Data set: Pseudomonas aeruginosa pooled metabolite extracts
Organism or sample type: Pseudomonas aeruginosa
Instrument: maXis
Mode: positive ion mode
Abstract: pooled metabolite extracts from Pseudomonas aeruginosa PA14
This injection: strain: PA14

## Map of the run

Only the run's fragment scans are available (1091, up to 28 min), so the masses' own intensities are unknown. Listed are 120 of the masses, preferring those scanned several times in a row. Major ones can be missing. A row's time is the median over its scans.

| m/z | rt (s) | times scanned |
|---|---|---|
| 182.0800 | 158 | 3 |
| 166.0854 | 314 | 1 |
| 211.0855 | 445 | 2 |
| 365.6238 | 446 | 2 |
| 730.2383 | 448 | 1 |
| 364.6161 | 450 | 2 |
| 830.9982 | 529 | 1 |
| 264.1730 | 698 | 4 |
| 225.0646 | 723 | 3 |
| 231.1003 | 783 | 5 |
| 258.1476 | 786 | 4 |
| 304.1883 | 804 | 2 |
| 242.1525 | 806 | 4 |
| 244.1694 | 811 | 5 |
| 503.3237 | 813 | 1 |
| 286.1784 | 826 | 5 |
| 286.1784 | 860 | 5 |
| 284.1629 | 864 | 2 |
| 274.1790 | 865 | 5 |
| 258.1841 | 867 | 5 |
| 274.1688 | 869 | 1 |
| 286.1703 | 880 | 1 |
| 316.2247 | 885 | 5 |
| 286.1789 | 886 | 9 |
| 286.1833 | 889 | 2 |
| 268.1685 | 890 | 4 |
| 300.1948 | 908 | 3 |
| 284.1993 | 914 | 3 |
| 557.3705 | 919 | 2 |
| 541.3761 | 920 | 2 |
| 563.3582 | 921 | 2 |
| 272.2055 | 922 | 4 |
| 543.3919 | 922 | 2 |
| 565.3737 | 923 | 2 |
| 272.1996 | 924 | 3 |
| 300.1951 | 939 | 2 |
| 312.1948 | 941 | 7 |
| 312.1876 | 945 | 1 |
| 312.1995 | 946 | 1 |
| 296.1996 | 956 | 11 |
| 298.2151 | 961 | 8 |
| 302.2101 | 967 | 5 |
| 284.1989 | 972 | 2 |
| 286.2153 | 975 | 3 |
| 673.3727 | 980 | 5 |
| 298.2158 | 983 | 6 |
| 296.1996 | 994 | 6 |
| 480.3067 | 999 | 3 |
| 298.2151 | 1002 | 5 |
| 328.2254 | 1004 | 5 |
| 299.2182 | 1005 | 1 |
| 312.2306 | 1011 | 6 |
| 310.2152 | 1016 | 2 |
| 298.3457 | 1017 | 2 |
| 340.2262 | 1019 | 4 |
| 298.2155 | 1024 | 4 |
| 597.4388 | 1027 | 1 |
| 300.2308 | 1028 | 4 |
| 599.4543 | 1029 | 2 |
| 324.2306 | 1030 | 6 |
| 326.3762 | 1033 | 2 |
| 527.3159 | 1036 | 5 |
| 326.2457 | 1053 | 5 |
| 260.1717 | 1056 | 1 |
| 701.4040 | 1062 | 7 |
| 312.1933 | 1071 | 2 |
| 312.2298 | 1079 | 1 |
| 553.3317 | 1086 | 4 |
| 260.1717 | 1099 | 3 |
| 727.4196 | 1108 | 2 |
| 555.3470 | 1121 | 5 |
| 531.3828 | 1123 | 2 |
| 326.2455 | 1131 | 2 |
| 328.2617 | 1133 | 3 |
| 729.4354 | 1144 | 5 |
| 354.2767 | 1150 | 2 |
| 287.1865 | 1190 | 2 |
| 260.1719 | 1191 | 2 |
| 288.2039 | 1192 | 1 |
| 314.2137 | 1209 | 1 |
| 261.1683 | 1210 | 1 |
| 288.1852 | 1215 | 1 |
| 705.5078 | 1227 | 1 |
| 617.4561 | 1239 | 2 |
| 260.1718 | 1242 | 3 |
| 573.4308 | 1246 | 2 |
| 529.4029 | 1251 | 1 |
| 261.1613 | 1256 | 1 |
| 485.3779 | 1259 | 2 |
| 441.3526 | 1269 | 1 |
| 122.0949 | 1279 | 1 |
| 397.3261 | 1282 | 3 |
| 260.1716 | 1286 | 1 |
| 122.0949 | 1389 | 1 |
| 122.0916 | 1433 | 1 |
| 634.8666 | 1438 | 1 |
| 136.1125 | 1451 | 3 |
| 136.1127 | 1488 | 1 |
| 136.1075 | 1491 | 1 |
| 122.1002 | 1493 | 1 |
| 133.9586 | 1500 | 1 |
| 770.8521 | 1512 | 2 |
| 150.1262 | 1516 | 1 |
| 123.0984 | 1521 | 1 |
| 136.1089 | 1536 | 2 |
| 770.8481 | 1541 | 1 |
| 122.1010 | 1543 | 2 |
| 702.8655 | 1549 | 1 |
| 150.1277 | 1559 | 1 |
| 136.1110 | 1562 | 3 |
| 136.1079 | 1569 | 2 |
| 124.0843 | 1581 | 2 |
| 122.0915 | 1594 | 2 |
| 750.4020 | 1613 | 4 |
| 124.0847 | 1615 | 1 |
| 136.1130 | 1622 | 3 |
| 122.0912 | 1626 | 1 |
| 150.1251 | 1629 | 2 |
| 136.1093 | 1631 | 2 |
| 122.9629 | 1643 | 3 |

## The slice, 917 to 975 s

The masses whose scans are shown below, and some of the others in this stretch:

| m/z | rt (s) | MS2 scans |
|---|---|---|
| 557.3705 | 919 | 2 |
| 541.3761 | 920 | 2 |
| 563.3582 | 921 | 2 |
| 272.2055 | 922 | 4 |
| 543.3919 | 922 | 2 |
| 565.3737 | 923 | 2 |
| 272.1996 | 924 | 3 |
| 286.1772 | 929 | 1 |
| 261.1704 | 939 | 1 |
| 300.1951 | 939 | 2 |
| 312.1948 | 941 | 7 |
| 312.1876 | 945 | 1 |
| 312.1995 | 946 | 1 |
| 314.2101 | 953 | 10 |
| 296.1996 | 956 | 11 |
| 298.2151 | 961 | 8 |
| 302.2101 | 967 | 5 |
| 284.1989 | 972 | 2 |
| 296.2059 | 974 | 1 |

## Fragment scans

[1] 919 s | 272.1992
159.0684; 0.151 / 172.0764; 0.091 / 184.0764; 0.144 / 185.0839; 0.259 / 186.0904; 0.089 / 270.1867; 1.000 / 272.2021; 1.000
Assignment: The ion is C18H26NO+.

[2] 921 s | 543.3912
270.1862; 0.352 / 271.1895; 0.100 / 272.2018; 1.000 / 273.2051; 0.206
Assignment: Tentative composition C36H51N2O2+. Confidence 0.82.
Peak assignments: 270.1862 = C18H24NO+; 272.2018 = C18H26NO+

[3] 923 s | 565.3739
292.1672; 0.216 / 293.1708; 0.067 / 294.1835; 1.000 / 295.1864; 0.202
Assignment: The ion is C36H50N2NaO2+. Confidence 0.98.
Peak assignments: 292.1672 = C18H23NNaO+

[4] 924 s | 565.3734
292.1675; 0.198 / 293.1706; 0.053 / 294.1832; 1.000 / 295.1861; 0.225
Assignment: The ion is C36H50N2NaO2+. Confidence 0.98.

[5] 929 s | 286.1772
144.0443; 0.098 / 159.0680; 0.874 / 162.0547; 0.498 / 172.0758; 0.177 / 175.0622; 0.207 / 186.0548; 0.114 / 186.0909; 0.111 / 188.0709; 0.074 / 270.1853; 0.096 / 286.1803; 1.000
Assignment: Likely formula C18H23NO2 ([M+H]+, ion C18H24NO2+). Confidence 0.96.
Peak assignments: 144.0443 = C9H6NO+; 159.0680 = C10H9NO+•; 162.0547 = C9H8NO2+; 172.0758 = C11H10NO+; 175.0622 = C10H9NO2+•; 186.0548 = C11H8NO2+; 186.0909 = C12H12NO+; 188.0709 = C11H10NO2+ (C7H14 lost); 286.1803 = precursor
Structure candidates for C18H23NO2 [M+H]+, most likely first: 1-hydroxy-2-(non-1-en-1-yl)quinolin-4-one, CCCCCCCC=Cc1cc(=O)c2ccccc2n1O: 0.34; something else: 0.66

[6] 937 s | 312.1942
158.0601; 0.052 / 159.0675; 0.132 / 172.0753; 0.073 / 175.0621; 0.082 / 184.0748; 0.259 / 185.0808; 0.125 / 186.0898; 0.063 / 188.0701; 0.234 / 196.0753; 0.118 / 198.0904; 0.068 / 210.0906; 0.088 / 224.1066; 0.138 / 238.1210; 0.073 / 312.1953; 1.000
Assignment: Formula C20H25NO2 ([M+H]+), rings plus double bonds: 9. No structure assigned.
Peak assignments: 158.0601 = C10H8NO+; 159.0675 = C10H9NO+•; 172.0753 = C11H10NO+; 175.0621 = C10H9NO2+•; 184.0748 = C12H10NO+; 188.0701 = C11H10NO2+; 196.0753 = C13H10NO+; 198.0904 = C13H12NO+; 210.0906 = C14H12NO+; 224.1066 = C15H14NO+ (C5H12O lost); 238.1210 = C16H16NO+ (C4H10O lost); 312.1953 = precursor

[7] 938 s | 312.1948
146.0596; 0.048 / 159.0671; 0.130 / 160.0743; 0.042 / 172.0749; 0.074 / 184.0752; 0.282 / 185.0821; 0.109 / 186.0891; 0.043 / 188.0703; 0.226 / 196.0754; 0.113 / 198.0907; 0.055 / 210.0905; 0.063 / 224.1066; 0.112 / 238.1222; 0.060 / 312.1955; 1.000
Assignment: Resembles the [M+H]+ spectrum of a known compound (CCCCCC=CCc1c(C)c(O)c2ccccc2[n+]1[O-], m/z 286.1802); the precursor differs by +C2H2. That gives C20H25NO2 ([M+H]+). Most simply C2H2 more (two carbons and a double bond), position undetermined. The formula is firmer than the structure.
Peak assignments: 146.0596 = C9H8NO+; 159.0671 = C10H9NO+•; 172.0749 = C11H10NO+; 184.0752 = C12H10NO+; 185.0821 = C12H11NO+•; 188.0703 = C11H10NO2+; 196.0754 = C13H10NO+; 198.0907 = C13H12NO+; 210.0905 = C14H12NO+; 224.1066 = C15H14NO+ (C5H12O lost); 238.1222 = C16H16NO+ (C4H10O lost); 312.1955 = precursor

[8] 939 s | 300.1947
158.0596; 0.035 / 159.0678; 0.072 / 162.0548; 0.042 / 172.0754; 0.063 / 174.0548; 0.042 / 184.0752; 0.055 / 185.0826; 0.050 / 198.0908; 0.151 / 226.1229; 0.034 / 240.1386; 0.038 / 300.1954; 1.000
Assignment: Formula only (level 4): C19H25NO2, [M+H]+.
Peak assignments: 158.0596 = C10H8NO+; 159.0678 = C10H9NO+•; 162.0548 = C9H8NO2+; 172.0754 = C11H10NO+; 174.0548 = C10H8NO2+; 184.0752 = C12H10NO+; 185.0826 = C12H11NO+•; 198.0908 = C13H12NO+; 226.1229 = C15H16NO+ (C4H10O lost); 240.1386 = C16H18NO+ (C3H8O lost); 300.1954 = precursor

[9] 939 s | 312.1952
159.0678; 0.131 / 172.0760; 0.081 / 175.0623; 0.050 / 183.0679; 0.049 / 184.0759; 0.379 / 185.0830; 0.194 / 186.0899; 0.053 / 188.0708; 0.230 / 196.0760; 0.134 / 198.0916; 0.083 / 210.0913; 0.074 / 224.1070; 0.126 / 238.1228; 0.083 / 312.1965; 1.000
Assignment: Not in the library, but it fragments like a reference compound (CCCCCC=CCc1c(C)c(O)c2ccccc2[n+]1[O-]) offset by +26.0157 = +C2H2. That gives C20H25NO2 ([M+H]+). Probably C2H2 more (two carbons and a double bond); the site is not known. Treat the relationship as a lead only.
Peak assignments: 159.0678 = C10H9NO+•; 172.0760 = C11H10NO+; 175.0623 = C10H9NO2+•; 183.0679 = C12H9NO+•; 184.0759 = C12H10NO+; 185.0830 = C12H11NO+•; 186.0899 = C12H12NO+; 188.0708 = C11H10NO2+; 196.0760 = C13H10NO+; 198.0916 = C13H12NO+; 210.0913 = C14H12NO+; 224.1070 = C15H14NO+ (C5H12O lost); 238.1228 = C16H16NO+ (C4H10O lost); 312.1965 = precursor

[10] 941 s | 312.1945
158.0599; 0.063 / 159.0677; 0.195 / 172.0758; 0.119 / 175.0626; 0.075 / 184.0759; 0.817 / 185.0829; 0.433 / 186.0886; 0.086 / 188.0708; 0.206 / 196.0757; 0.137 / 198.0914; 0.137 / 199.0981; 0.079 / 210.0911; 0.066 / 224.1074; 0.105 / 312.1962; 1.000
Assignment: Level 3: related to the [M+H]+ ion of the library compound, CCCCCC=CCc1c(C)c(O)c2ccccc2[n+]1[O-], with +C2H2 (+26.0157 Da). That gives C20H25NO2 ([M+H]+). Likely change: C2H2 more (two carbons and a double bond). Treat the relationship as a lead only.
Peak assignments: 158.0599 = C10H8NO+; 159.0677 = C10H9NO+•; 172.0758 = C11H10NO+; 184.0759 = C12H10NO+; 185.0829 = C12H11NO+•; 188.0708 = C11H10NO2+; 196.0757 = C13H10NO+; 198.0914 = C13H12NO+; 210.0911 = C14H12NO+; 224.1074 = C15H14NO+ (C5H12O lost); 312.1962 = precursor

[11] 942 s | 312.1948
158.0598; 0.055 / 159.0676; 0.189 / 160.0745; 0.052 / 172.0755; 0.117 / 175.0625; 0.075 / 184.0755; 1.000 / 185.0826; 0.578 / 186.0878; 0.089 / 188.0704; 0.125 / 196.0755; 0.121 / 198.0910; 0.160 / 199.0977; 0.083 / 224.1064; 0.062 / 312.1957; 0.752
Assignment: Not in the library, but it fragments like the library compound (CCCCCC=CCc1c(C)c(O)c2ccccc2[n+]1[O-]) offset by +26.0157 = +C2H2. That gives C20H25NO2 ([M+H]+). Treat the relationship as a lead only.
Peak assignments: 158.0598 = C10H8NO+; 159.0676 = C10H9NO+•; 160.0745 = C10H10NO+; 172.0755 = C11H10NO+; 184.0755 = C12H10NO+; 185.0826 = C12H11NO+•; 188.0704 = C11H10NO2+; 196.0755 = C13H10NO+; 198.0910 = C13H12NO+; 224.1064 = C15H14NO+ (C5H12O lost); 312.1957 = precursor

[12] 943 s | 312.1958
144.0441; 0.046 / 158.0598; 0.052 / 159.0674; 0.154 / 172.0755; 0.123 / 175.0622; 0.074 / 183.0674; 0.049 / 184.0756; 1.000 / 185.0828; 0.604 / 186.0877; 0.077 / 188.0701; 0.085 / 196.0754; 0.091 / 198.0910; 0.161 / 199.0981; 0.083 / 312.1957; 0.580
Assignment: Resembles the [M+H]+ spectrum of a known compound (CCCCCC=CCc1c(C)c(O)c2ccccc2[n+]1[O-], m/z 286.1802); the precursor differs by +C2H2. So [M+H]+ of C20H25NO2. The link is tentative.
Peak assignments: 144.0441 = C9H6NO+; 158.0598 = C10H8NO+; 159.0674 = C10H9NO+•; 172.0755 = C11H10NO+; 184.0756 = C12H10NO+; 185.0828 = C12H11NO+•; 188.0701 = C11H10NO2+; 196.0754 = C13H10NO+; 198.0910 = C13H12NO+; 312.1957 = precursor

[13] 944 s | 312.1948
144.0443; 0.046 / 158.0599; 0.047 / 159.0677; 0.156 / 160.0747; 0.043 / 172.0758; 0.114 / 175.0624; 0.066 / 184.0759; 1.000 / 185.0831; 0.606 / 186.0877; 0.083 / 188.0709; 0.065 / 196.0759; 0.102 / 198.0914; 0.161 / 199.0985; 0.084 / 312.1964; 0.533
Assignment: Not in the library, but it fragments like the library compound (CCCCCC=CCc1c(C)c(O)c2ccccc2[n+]1[O-]) offset by +26.0157 = +C2H2. So [M+H]+ of C20H25NO2. The scaffold is a hypothesis.
Peak assignments: 144.0443 = C9H6NO+; 158.0599 = C10H8NO+; 159.0677 = C10H9NO+•; 160.0747 = C10H10NO+; 172.0758 = C11H10NO+; 184.0759 = C12H10NO+; 185.0831 = C12H11NO+•; 188.0709 = C11H10NO2+; 196.0759 = C13H10NO+; 198.0914 = C13H12NO+; 312.1964 = precursor

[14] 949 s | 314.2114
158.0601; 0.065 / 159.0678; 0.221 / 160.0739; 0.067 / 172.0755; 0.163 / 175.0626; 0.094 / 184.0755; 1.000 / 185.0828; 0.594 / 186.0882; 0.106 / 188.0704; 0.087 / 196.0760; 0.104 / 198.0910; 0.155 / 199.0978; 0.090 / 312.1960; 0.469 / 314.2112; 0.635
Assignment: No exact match. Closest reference: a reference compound, CCCCCCCCCc1c(C)c(O)c2ccccc2[n+]1[O-] ([M+H]+ 302.2115), shifted by +12.0000 (+C). So [M+H]+ of C20H27NO2. The link is tentative.
Peak assignments: 158.0601 = C10H8NO+; 159.0678 = C10H9NO+•; 172.0755 = C11H10NO+; 184.0755 = C12H10NO+; 185.0828 = C12H11NO+•; 188.0704 = C11H10NO2+; 198.0910 = C13H12NO+; 314.2112 = precursor

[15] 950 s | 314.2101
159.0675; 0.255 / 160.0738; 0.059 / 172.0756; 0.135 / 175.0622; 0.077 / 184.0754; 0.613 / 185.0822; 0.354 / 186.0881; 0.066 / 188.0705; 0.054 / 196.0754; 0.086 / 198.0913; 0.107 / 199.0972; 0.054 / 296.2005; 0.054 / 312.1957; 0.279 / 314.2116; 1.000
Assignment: Level 3: related to the [M+H]+ ion of a known compound, CCCCCC=CCc1c(C)c(O)c2ccccc2[n+]1[O-], with +C2H4 (+28.0313 Da). Formula C20H27NO2, [M+H]+. The scaffold is a hypothesis.
Peak assignments: 159.0675 = C10H9NO+•; 172.0756 = C11H10NO+; 175.0622 = C10H9NO2+•; 184.0754 = C12H10NO+; 185.0822 = C12H11NO+•; 188.0705 = C11H10NO2+; 198.0913 = C13H12NO+; 296.2005 = C20H26NO+ (H2O lost); 314.2116 = precursor

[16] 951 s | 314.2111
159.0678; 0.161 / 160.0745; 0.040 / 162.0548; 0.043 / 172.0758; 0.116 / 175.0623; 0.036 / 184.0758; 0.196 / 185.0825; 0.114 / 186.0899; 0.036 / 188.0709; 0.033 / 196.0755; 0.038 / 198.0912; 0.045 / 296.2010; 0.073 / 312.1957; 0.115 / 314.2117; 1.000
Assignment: Level 3: related to the [M+H]+ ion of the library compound, CCCCCC=CCc1c(C)c(O)c2ccccc2[n+]1[O-], with +C2H4 (+28.0313 Da). Formula C20H27NO2, [M+H]+. The link is tentative.
Peak assignments: 159.0678 = C10H9NO+•; 160.0745 = C10H10NO+; 162.0548 = C9H8NO2+; 172.0758 = C11H10NO+; 175.0623 = C10H9NO2+•; 184.0758 = C12H10NO+; 185.0825 = C12H11NO+•; 186.0899 = C12H12NO+; 188.0709 = C11H10NO2+; 198.0912 = C13H12NO+; 296.2010 = C20H26NO+ (H2O lost); 314.2117 = precursor

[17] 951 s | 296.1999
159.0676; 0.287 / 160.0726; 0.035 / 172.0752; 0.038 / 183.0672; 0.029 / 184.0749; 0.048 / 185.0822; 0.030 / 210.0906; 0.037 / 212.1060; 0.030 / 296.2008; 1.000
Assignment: The ion is C20H26NO+. Confidence 0.97.
Peak assignments: 159.0676 = C10H9NO+•; 172.0752 = C11H10NO+; 184.0749 = C12H10NO+; 185.0822 = C12H11NO+•; 210.0906 = C14H12NO+ (C6H14 lost); 212.1060 = C14H14NO+ (C6H12 lost); 296.2008 = precursor

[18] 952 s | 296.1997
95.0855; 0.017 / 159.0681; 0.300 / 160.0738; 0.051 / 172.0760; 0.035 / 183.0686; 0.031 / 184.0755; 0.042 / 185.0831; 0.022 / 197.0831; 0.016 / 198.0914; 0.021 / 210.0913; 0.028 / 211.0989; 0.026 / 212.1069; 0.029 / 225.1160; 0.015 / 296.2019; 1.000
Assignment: The ion is C20H26NO+. Confidence 0.99. Likely class: Quinolines and derivatives.
Peak assignments: 95.0855 = C7H11+; 159.0681 = C10H9NO+•; 172.0760 = C11H10NO+; 183.0686 = C12H9NO+•; 184.0755 = C12H10NO+; 198.0914 = C13H12NO+ (C7H14 lost); 210.0913 = C14H12NO+ (C6H14 lost); 212.1069 = C14H14NO+ (C6H12 lost); 296.2019 = precursor

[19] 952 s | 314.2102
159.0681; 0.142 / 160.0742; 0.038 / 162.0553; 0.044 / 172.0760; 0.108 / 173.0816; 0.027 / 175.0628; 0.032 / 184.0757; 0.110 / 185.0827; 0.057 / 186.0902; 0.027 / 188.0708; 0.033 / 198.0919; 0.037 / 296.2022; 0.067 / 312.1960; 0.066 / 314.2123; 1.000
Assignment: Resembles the [M+H]+ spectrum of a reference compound (CCCCCC=CCc1c(C)c(O)c2ccccc2[n+]1[O-], m/z 286.1802); the precursor differs by +C2H4. That gives C20H27NO2 ([M+H]+). Treat the relationship as a lead only.
Peak assignments: 159.0681 = C10H9NO+•; 162.0553 = C9H8NO2+; 172.0760 = C11H10NO+; 175.0628 = C10H9NO2+•; 184.0757 = C12H10NO+; 185.0827 = C12H11NO+•; 186.0902 = C12H12NO+; 188.0708 = C11H10NO2+; 198.0919 = C13H12NO+; 296.2022 = C20H26NO+ (H2O lost); 314.2123 = precursor

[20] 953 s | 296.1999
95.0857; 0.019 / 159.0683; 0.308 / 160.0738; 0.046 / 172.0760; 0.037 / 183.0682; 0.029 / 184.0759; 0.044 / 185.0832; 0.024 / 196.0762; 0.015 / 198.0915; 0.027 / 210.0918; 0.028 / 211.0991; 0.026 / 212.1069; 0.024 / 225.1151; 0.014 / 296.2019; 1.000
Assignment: The ion is C20H26NO+. Confidence 0.99.
Peak assignments: 95.0857 = C7H11+; 159.0683 = C10H9NO+•; 172.0760 = C11H10NO+; 184.0759 = C12H10NO+; 196.0762 = C13H10NO+; 198.0915 = C13H12NO+ (C7H14 lost); 210.0918 = C14H12NO+ (C6H14 lost); 212.1069 = C14H14NO+ (C6H12 lost); 296.2019 = precursor

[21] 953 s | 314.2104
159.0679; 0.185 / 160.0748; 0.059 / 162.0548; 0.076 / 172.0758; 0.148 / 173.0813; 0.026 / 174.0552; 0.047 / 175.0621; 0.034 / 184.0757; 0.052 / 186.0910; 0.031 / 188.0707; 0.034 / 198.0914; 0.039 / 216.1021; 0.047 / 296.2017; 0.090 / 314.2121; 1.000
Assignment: Level 3: related to the [M+H]+ ion of a known compound, CCCCCC=CCc1c(C)c(O)c2ccccc2[n+]1[O-], with +C2H4 (+28.0313 Da). That gives C20H27NO2 ([M+H]+). The scaffold is a hypothesis.
Peak assignments: 159.0679 = C10H9NO+•; 160.0748 = C10H10NO+; 162.0548 = C9H8NO2+; 172.0758 = C11H10NO+; 174.0552 = C10H8NO2+; 175.0621 = C10H9NO2+•; 184.0757 = C12H10NO+; 186.0910 = C12H12NO+; 188.0707 = C11H10NO2+; 198.0914 = C13H12NO+; 216.1021 = C13H14NO2+ (C7H14 lost); 296.2017 = C20H26NO+ (H2O lost); 314.2121 = precursor

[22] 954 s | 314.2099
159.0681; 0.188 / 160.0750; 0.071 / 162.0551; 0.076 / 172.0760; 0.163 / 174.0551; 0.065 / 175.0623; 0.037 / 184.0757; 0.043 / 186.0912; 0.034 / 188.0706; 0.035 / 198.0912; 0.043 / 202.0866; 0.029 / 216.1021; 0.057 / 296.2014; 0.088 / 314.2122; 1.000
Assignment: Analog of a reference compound (CCCCCC=CCc1c(C)c(O)c2ccccc2[n+]1[O-]); mass difference +28.0313, +C2H4. So [M+H]+ of C20H27NO2. Treat the relationship as a lead only.
Peak assignments: 159.0681 = C10H9NO+•; 160.0750 = C10H10NO+; 162.0551 = C9H8NO2+; 172.0760 = C11H10NO+; 174.0551 = C10H8NO2+; 175.0623 = C10H9NO2+•; 184.0757 = C12H10NO+; 186.0912 = C12H12NO+; 188.0706 = C11H10NO2+; 198.0912 = C13H12NO+; 202.0866 = C12H12NO2+; 216.1021 = C13H14NO2+ (C7H14 lost); 296.2014 = C20H26NO+ (H2O lost); 314.2122 = precursor

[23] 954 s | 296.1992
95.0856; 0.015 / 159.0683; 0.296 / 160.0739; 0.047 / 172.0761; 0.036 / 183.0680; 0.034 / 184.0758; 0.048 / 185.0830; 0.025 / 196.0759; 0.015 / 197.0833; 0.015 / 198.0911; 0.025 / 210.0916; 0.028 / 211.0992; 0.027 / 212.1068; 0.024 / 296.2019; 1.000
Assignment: The ion is C20H26NO+. Confidence 0.99. Likely class: Quinolines and derivatives.
Peak assignments: 95.0856 = C7H11+; 159.0683 = C10H9NO+•; 172.0761 = C11H10NO+; 183.0680 = C12H9NO+•; 184.0758 = C12H10NO+; 196.0759 = C13H10NO+; 198.0911 = C13H12NO+ (C7H14 lost); 210.0916 = C14H12NO+ (C6H14 lost); 212.1068 = C14H14NO+ (C6H12 lost); 296.2019 = precursor

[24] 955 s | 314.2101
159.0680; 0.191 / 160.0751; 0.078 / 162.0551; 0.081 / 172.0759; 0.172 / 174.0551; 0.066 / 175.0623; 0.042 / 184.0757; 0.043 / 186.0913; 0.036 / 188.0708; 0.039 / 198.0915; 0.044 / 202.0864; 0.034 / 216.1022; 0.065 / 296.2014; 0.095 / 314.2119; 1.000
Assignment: Level 3: related to the [M+H]+ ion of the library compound, CCCCCC=CCc1c(C)c(O)c2ccccc2[n+]1[O-], with +C2H4 (+28.0313 Da). Ion C20H28NO2+, neutral C20H27NO2. The formula is firmer than the structure.
Peak assignments: 159.0680 = C10H9NO+•; 160.0751 = C10H10NO+; 162.0551 = C9H8NO2+; 172.0759 = C11H10NO+; 174.0551 = C10H8NO2+; 175.0623 = C10H9NO2+•; 184.0757 = C12H10NO+; 186.0913 = C12H12NO+; 188.0708 = C11H10NO2+; 198.0915 = C13H12NO+; 202.0864 = C12H12NO2+; 216.1022 = C13H14NO2+ (C7H14 lost); 296.2014 = C20H26NO+ (H2O lost); 314.2119 = precursor

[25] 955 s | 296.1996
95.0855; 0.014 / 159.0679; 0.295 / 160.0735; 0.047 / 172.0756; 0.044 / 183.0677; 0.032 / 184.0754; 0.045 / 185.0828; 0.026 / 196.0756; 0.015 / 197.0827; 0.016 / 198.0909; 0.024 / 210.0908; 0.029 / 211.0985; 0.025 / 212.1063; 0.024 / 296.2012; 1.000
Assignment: The ion is C20H26NO+. Confidence 0.99. Likely class: Quinolines and derivatives.
Peak assignments: 95.0855 = C7H11+; 159.0679 = C10H9NO+•; 172.0756 = C11H10NO+; 183.0677 = C12H9NO+•; 184.0754 = C12H10NO+; 196.0756 = C13H10NO+; 198.0909 = C13H12NO+ (C7H14 lost); 210.0908 = C14H12NO+ (C6H14 lost); 212.1063 = C14H14NO+ (C6H12 lost); 296.2012 = precursor

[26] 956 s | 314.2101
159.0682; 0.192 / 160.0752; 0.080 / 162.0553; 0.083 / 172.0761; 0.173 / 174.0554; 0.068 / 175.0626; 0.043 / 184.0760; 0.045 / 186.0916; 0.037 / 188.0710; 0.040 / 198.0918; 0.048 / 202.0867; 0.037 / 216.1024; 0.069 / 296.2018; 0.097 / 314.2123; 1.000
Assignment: Level 3: related to the [M+H]+ ion of a known compound, CCCCCC=CCc1c(C)c(O)c2ccccc2[n+]1[O-], with +C2H4 (+28.0313 Da). So [M+H]+ of C20H27NO2. Treat the relationship as a lead only.
Peak assignments: 159.0682 = C10H9NO+•; 160.0752 = C10H10NO+; 162.0553 = C9H8NO2+; 172.0761 = C11H10NO+; 174.0554 = C10H8NO2+; 175.0626 = C10H9NO2+•; 184.0760 = C12H10NO+; 186.0916 = C12H12NO+; 188.0710 = C11H10NO2+; 198.0918 = C13H12NO+; 202.0867 = C12H12NO2+; 216.1024 = C13H14NO2+ (C7H14 lost); 296.2018 = C20H26NO+ (H2O lost); 314.2123 = precursor

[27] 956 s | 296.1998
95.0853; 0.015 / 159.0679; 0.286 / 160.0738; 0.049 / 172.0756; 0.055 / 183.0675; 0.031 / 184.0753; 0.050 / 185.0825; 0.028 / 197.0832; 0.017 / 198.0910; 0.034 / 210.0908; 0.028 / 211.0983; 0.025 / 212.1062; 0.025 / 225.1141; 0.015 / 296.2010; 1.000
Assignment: The ion is C20H26NO+. Confidence 0.99. Likely class: Quinolines and derivatives.
Peak assignments: 95.0853 = C7H11+; 159.0679 = C10H9NO+•; 172.0756 = C11H10NO+; 183.0675 = C12H9NO+•; 184.0753 = C12H10NO+; 198.0910 = C13H12NO+ (C7H14 lost); 210.0908 = C14H12NO+ (C6H14 lost); 212.1062 = C14H14NO+ (C6H12 lost); 296.2010 = precursor

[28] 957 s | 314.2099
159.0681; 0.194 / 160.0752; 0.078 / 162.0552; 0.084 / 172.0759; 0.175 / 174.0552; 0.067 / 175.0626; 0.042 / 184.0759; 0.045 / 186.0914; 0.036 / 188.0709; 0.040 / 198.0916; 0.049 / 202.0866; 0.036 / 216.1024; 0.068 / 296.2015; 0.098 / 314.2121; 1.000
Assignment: Level 3: related to the [M+H]+ ion of a known compound, CCCCCC=CCc1c(C)c(O)c2ccccc2[n+]1[O-], with +C2H4 (+28.0313 Da). Formula C20H27NO2, [M+H]+. The link is tentative.
Peak assignments: 159.0681 = C10H9NO+•; 160.0752 = C10H10NO+; 162.0552 = C9H8NO2+; 172.0759 = C11H10NO+; 174.0552 = C10H8NO2+; 175.0626 = C10H9NO2+•; 184.0759 = C12H10NO+; 186.0914 = C12H12NO+; 188.0709 = C11H10NO2+; 198.0916 = C13H12NO+; 202.0866 = C12H12NO2+; 216.1024 = C13H14NO2+ (C7H14 lost); 296.2015 = C20H26NO+ (H2O lost); 314.2121 = precursor

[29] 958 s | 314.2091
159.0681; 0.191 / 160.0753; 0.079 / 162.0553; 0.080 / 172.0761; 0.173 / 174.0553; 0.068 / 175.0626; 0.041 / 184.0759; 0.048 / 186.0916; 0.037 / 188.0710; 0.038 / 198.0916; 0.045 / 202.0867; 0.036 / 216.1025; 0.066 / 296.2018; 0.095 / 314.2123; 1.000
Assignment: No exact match. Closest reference: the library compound, CCCCCC=CCc1c(C)c(O)c2ccccc2[n+]1[O-] ([M+H]+ 286.1802), shifted by +28.0313 (+C2H4). Likely C20H27NO2, observed as [M+H]+. Treat the relationship as a lead only.
Peak assignments: 159.0681 = C10H9NO+•; 160.0753 = C10H10NO+; 162.0553 = C9H8NO2+; 172.0761 = C11H10NO+; 174.0553 = C10H8NO2+; 175.0626 = C10H9NO2+•; 184.0759 = C12H10NO+; 186.0916 = C12H12NO+; 188.0710 = C11H10NO2+; 198.0916 = C13H12NO+; 202.0867 = C12H12NO2+; 216.1025 = C13H14NO2+ (C7H14 lost); 296.2018 = C20H26NO+ (H2O lost); 314.2123 = precursor

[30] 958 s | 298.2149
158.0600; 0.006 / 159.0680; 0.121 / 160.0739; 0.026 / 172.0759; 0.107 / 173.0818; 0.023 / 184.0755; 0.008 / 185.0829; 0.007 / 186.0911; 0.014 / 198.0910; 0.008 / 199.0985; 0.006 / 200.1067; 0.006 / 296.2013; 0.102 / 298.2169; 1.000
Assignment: Level 3: C20H27NO | [M+H]+ | CCCCCCCCC=CCc1cc(=O)c2ccccc2[nH]1 or isomer Chain isomers are possible.
Peak assignments: 158.0600 = C10H8NO+; 159.0680 = C10H9NO+•; 172.0759 = C11H10NO+; 184.0755 = C12H10NO+; 186.0911 = C12H12NO+; 198.0910 = C13H12NO+; 200.1067 = C13H14NO+ (C7H14 lost); 298.2169 = precursor

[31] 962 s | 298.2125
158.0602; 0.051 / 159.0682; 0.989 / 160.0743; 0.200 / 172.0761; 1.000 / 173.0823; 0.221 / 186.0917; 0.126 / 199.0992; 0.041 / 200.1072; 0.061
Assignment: Tentatively CCCCCCCCC=CCc1cc(=O)c2ccccc2[nH]1 or a related isomer (C20H27NO, [M+H]+). Confidence 0.53.
Peak assignments: 158.0602 = C10H8NO+; 159.0682 = C10H9NO+•; 172.0761 = C11H10NO+; 186.0917 = C12H12NO+; 200.1072 = C13H14NO+ (C7H14 lost)

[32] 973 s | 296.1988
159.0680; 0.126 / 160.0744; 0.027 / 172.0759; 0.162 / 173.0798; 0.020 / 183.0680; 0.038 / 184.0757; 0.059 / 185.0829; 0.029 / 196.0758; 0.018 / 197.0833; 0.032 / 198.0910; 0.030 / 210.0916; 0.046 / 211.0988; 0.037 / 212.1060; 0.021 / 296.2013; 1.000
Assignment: Tentative formulas, best first: C20H26NO+, score 0.79. Top candidate: [M+H]+ of C20H25NO. Under C20H26NO+: assigned ions: 212.1060 C14H14NO+, 210.0916 C14H12NO+, 198.0910 C13H12NO+, 196.0758 C13H10NO+, 184.0757 C12H10NO+, 172.0759 C11H10NO+.

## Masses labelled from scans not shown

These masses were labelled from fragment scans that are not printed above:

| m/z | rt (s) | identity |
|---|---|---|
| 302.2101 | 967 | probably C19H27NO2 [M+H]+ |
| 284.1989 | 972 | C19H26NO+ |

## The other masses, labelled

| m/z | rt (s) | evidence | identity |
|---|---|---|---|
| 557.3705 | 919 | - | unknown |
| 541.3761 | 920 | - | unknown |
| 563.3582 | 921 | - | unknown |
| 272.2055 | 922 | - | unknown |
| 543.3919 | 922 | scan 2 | tentatively C36H51N2O2+ |
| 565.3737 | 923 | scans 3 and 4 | C36H50N2NaO2+ |
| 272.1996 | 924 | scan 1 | probably C18H26NO+ |
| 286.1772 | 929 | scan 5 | probably C18H23NO2 [M+H]+ |
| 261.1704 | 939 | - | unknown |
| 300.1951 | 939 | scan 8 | probably C19H25NO2 [M+H]+ |
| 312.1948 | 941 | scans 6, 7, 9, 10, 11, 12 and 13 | probably C20H25NO2 [M+H]+ |
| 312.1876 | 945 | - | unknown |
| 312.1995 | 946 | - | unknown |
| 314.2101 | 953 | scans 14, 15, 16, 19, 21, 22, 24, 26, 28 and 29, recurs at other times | probably C20H27NO2 [M+H]+ (perhaps background, or a peak's tail) |
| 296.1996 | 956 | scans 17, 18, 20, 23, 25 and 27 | C20H26NO+ |
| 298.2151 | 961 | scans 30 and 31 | tentatively CCCCCCCCC=CCc1cc(=O)c2ccccc2[nH]1 or an isomer, C20H27NO [M+H]+ |
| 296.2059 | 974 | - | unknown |